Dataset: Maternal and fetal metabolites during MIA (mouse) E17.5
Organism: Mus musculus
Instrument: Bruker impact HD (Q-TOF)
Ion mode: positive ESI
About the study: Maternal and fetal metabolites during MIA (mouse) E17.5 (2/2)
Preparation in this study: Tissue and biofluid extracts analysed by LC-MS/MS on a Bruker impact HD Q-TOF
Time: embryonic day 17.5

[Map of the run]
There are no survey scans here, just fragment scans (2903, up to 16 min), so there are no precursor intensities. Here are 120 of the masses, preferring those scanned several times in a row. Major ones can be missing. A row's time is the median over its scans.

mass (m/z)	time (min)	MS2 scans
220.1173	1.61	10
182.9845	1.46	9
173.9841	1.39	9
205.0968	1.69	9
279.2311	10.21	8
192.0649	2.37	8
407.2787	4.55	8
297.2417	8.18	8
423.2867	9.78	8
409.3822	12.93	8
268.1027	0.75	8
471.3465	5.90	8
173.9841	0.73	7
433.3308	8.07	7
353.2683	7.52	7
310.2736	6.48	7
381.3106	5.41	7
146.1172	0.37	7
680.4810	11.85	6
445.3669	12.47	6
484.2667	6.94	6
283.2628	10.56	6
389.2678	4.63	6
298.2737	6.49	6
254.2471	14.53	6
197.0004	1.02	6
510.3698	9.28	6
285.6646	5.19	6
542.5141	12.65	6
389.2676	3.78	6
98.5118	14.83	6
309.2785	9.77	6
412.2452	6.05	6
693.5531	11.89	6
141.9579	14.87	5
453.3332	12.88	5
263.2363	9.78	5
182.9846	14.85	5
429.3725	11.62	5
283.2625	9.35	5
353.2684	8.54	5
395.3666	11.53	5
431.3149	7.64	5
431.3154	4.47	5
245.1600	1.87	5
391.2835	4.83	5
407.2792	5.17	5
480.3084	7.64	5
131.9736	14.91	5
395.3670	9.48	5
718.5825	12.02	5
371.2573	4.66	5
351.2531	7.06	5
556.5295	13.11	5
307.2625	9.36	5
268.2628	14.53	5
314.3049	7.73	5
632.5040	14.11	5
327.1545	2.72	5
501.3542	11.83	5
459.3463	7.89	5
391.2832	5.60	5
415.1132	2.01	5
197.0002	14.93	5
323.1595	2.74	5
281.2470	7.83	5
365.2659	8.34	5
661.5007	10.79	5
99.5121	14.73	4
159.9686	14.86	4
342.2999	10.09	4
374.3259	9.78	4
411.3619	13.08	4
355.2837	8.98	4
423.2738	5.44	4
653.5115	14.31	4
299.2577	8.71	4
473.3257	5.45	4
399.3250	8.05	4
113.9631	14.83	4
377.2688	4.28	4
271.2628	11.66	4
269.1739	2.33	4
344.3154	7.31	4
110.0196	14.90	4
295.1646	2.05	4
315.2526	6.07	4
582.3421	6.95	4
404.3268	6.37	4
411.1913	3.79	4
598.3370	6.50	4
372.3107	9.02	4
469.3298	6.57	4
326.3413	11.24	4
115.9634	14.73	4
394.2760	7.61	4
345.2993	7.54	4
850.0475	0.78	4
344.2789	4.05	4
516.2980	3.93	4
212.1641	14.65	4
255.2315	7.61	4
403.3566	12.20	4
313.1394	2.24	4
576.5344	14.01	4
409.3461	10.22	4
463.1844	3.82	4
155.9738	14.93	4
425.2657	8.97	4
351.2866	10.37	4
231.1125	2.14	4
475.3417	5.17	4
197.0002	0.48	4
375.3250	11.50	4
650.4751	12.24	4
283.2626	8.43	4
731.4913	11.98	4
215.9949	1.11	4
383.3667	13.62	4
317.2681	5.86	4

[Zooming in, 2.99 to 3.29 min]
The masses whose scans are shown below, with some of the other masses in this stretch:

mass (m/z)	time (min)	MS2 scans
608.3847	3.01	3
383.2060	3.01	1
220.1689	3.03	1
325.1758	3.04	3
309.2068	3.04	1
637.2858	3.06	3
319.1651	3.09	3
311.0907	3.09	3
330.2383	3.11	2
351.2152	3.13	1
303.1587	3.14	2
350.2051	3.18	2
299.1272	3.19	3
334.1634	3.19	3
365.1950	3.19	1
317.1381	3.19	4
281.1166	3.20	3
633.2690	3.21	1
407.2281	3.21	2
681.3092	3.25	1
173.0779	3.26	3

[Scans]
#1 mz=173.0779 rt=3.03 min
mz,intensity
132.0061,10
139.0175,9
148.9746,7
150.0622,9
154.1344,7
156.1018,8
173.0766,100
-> Tentative composition C6H14NaO4+. This ion alone may not settle the call.

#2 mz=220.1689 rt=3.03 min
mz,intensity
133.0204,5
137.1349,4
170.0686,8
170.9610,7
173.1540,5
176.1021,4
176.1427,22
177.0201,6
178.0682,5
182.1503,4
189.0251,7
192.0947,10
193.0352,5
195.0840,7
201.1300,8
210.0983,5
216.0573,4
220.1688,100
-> Tentative composition C14H22NO+.

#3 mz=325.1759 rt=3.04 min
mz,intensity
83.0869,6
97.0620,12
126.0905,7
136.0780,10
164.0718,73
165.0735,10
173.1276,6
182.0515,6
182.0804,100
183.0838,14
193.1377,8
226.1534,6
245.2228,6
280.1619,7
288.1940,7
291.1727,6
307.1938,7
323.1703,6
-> Tentative composition C16H25N2O5+. This spectrum alone may not be enough to confirm it.

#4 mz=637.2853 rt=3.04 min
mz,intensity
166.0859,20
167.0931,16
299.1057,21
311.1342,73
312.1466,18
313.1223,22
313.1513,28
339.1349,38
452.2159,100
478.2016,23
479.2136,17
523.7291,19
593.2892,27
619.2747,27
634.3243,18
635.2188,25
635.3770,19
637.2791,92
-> Losses from the precursor: H2O to 619.2747. Ranked ion formulas (unconfirmed): C33H41N4O9+, score 0.13. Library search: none.

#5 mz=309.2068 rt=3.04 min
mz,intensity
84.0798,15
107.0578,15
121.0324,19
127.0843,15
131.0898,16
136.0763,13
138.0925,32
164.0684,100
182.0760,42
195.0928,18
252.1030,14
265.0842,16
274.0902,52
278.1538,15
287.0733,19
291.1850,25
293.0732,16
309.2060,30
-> Low-mass fragments fit 84.0798 C5H10N+. Formula: undetermined. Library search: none.

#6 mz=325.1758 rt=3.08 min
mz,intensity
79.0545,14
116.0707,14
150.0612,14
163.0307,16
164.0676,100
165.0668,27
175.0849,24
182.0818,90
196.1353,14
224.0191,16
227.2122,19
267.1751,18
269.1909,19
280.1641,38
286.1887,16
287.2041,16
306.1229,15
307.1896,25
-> Tentative composition C16H25N2O5+. This spectrum alone may not be enough to confirm it.

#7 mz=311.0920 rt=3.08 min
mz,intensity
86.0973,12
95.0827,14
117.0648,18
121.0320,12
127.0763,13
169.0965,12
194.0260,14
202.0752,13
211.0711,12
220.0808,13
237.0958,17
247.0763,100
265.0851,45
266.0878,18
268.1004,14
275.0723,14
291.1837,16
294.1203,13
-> Losses from the precursor: CH2O2 to 265.0851, CH2O2 + H2O to 247.0763. Low-mass fragments fit 169.0965 C8H13N2O2+. Formula: undetermined. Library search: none.

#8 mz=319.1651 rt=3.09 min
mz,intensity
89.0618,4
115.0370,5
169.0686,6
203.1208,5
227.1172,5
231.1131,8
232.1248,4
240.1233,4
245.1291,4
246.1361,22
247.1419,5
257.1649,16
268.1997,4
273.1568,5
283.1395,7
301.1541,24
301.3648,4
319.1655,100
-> C17H23N2O4+; most likely C17H22N2O4 as [M+H]+. No structure assigned.

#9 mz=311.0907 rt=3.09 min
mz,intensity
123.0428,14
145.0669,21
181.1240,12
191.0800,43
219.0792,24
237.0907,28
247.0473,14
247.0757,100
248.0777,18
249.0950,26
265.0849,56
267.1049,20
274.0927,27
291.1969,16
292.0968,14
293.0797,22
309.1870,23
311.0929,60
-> Losses from the precursor: H2O to 293.0797, CH2O2 to 265.0849, C2H2O3 to 237.0907. Formula: undetermined. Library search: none.

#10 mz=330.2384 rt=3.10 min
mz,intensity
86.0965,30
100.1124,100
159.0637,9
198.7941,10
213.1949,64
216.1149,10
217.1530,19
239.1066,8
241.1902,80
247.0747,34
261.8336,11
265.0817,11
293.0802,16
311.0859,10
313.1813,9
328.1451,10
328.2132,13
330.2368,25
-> C16H32N3O4+; most likely C16H31N3O4 as [M+H]+. No structure assigned.
Fragment ions: 330.2368 C16H32N3O4+ precursor; 241.1902 C13H25N2O2+ loss of C3H7NO2; 217.1530 C10H21N2O3+ loss of C6H11NO; 213.1949 C12H25N2O+ loss of C4H7NO3; 159.0637 C7H11O4+ loss of C9H21N3; 100.1124 C6H14N+; 86.0965 C5H12N+
Possible structures for C16H31N3O4 [M+H]+ (probability): CCCCC(CN(O)C=O)C(=O)NC(C(=O)N(C)C)C(C)(C)C 0.14; other 0.86

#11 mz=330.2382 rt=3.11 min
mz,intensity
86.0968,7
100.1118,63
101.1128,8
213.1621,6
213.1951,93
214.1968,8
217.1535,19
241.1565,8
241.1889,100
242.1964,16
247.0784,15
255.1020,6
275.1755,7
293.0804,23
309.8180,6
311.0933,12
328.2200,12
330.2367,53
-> C16H32N3O4+; most likely C16H31N3O4 as [M+H]+. No structure assigned.

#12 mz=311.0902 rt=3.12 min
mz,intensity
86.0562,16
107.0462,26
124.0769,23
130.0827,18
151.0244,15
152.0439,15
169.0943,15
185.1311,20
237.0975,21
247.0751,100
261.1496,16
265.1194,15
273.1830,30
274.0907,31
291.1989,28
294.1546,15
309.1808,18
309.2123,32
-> Ion formula C18H15O5+; adduct and structure open. This scan alone may not settle the call. Much of the strong signal is not assigned to this ion.

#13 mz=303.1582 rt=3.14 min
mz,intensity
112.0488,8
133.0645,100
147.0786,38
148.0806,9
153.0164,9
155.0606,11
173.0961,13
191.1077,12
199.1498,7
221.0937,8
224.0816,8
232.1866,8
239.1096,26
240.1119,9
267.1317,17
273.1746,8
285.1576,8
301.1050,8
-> Tentative composition C18H23O4+.
Fragment ions: 173.0961 C12H13O+ loss of C6H10O3; 133.0645 C9H9O+ loss of C9H14O3
Possible structures for C18H22O4 [M+H]+ (probability): Enterodiol, OCC(Cc1cccc(O)c1)C(CO)Cc1cccc(O)c1 0.26; other 0.74

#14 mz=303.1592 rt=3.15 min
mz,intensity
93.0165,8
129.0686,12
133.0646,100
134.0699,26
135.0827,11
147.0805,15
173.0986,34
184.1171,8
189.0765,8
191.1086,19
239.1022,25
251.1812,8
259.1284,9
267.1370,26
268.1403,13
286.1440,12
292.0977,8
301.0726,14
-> Tentative composition C18H23O4+.

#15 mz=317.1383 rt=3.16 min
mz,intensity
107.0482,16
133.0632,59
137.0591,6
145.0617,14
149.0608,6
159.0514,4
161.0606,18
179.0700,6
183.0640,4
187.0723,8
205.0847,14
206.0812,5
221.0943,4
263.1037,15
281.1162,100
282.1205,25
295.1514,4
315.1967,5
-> Ion formula C18H21O5+; adduct and structure open. This scan alone may not settle the call.

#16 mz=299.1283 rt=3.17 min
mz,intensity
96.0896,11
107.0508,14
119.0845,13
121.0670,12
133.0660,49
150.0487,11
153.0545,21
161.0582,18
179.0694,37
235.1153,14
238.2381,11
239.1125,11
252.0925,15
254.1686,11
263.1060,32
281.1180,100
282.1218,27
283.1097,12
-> Tentative composition C18H19O4+.

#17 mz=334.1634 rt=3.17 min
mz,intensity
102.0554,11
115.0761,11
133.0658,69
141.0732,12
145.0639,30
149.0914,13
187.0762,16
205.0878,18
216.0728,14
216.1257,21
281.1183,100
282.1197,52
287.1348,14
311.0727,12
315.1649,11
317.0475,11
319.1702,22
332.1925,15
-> Low-mass fragments fit 149.0914 C5H13N2O3+, 102.0554 C4H8NO2+. Formula: undetermined. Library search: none.

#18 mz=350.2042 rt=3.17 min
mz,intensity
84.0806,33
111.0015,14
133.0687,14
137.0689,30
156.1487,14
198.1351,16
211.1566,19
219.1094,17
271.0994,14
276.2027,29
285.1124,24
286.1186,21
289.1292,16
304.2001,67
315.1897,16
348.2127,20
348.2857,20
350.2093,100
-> Losses from the precursor: C2H2O3 to 276.2027. Low-mass fragments fit 156.1487 C8H18N3+, 84.0806 C5H10N+. Commonly read as 84.0806 (lysine or pipecolate immonium), though other structures fit. Formula: undetermined. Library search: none.

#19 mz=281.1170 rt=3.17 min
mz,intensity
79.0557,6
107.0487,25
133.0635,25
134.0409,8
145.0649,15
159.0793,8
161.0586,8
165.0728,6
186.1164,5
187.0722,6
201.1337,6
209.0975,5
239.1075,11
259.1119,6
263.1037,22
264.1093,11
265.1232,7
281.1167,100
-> Ion formula C18H17O3+; adduct and structure open.

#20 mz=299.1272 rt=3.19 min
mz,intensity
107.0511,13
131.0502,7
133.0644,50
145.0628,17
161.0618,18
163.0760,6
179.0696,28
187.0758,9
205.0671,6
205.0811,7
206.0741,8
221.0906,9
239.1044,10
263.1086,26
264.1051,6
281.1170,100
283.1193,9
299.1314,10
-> Tentatively Enterolactone, O=C1OCC(Cc2cccc(O)c2)C1Cc1cccc(O)c1 or a related isomer (C18H18O4, [M+H]+). This scan alone may not settle the call.
Fragment ions: 281.1170 C18H17O3+ loss of H2O; 179.0696 C10H11O3+ loss of C8H8O; 133.0644 C9H9O+ loss of C9H10O3
Possible structures for C18H18O4 [M+H]+ (probability): Enterolactone, O=C1OCC(Cc2cccc(O)c2)C1Cc1cccc(O)c1 0.32; other 0.68

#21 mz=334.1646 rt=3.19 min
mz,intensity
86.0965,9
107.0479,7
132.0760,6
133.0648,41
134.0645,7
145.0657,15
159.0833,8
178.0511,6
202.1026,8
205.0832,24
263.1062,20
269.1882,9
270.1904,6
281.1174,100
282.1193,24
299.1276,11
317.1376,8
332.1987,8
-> Tentative composition C18H24NO5+. This ion alone may not settle the call.
Fragment ions: 317.1376 C18H21O5+ loss of NH3; 299.1276 C18H19O4+ loss of H2O + NH3; 281.1174 C18H17O3+ loss of 2 H2O + NH3; 263.1062 C18H15O2+; 133.0648 C9H9O+; 107.0479 C7H7O+

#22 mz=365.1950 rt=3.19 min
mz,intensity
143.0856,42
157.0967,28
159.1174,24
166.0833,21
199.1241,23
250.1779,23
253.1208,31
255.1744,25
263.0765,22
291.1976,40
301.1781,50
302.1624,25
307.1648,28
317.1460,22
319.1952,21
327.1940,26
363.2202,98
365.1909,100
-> Losses from the precursor: CH2O2 + H2O to 301.1781. Low-mass fragments fit 157.0967 C7H13N2O2+, 143.0856 C11H11+. Formula: undetermined. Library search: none.

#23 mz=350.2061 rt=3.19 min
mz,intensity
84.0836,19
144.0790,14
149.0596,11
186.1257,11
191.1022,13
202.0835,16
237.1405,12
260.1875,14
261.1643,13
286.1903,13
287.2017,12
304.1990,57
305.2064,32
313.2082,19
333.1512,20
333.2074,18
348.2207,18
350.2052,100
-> Losses from the precursor: CH2O2 to 304.1990, CH2O2 + H2O to 286.1903. Formula: undetermined. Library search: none.

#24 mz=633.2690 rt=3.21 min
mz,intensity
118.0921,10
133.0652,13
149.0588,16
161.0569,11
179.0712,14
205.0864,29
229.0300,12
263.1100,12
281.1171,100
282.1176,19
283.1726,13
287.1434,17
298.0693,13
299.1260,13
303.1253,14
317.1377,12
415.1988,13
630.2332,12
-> Formula: undetermined. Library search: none.

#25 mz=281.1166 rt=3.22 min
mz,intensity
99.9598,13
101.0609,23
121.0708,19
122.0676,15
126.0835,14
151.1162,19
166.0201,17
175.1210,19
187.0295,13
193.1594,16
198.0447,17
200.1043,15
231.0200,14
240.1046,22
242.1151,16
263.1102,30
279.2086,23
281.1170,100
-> Tentative composition C18H17O3+. This scan alone may not settle the call. Much of the strong signal is not assigned to this ion.

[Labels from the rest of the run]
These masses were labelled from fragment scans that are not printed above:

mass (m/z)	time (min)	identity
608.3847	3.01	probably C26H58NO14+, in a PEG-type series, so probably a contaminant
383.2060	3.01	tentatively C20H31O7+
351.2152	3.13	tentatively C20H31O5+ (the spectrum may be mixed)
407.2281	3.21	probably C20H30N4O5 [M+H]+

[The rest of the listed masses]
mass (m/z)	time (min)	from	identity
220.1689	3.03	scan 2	tentatively C14H22NO+
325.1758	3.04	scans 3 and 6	tentatively C16H25N2O5+
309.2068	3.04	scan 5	unknown
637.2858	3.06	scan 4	unknown
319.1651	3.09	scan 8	probably C17H22N2O4 [M+H]+
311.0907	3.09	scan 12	probably C18H15O5+ (the spectrum may be mixed)
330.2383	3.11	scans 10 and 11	probably C16H31N3O4 [M+H]+
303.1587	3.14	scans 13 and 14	tentatively C18H23O4+
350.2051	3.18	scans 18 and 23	unknown
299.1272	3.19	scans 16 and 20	tentatively Enterolactone or an isomer, C18H18O4 [M+H]+
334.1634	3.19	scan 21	tentatively C18H24NO5+
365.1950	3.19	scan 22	unknown
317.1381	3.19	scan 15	probably C18H21O5+
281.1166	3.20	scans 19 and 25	probably C18H17O3+
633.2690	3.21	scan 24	unknown
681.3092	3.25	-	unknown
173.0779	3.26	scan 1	tentatively C6H14NaO4+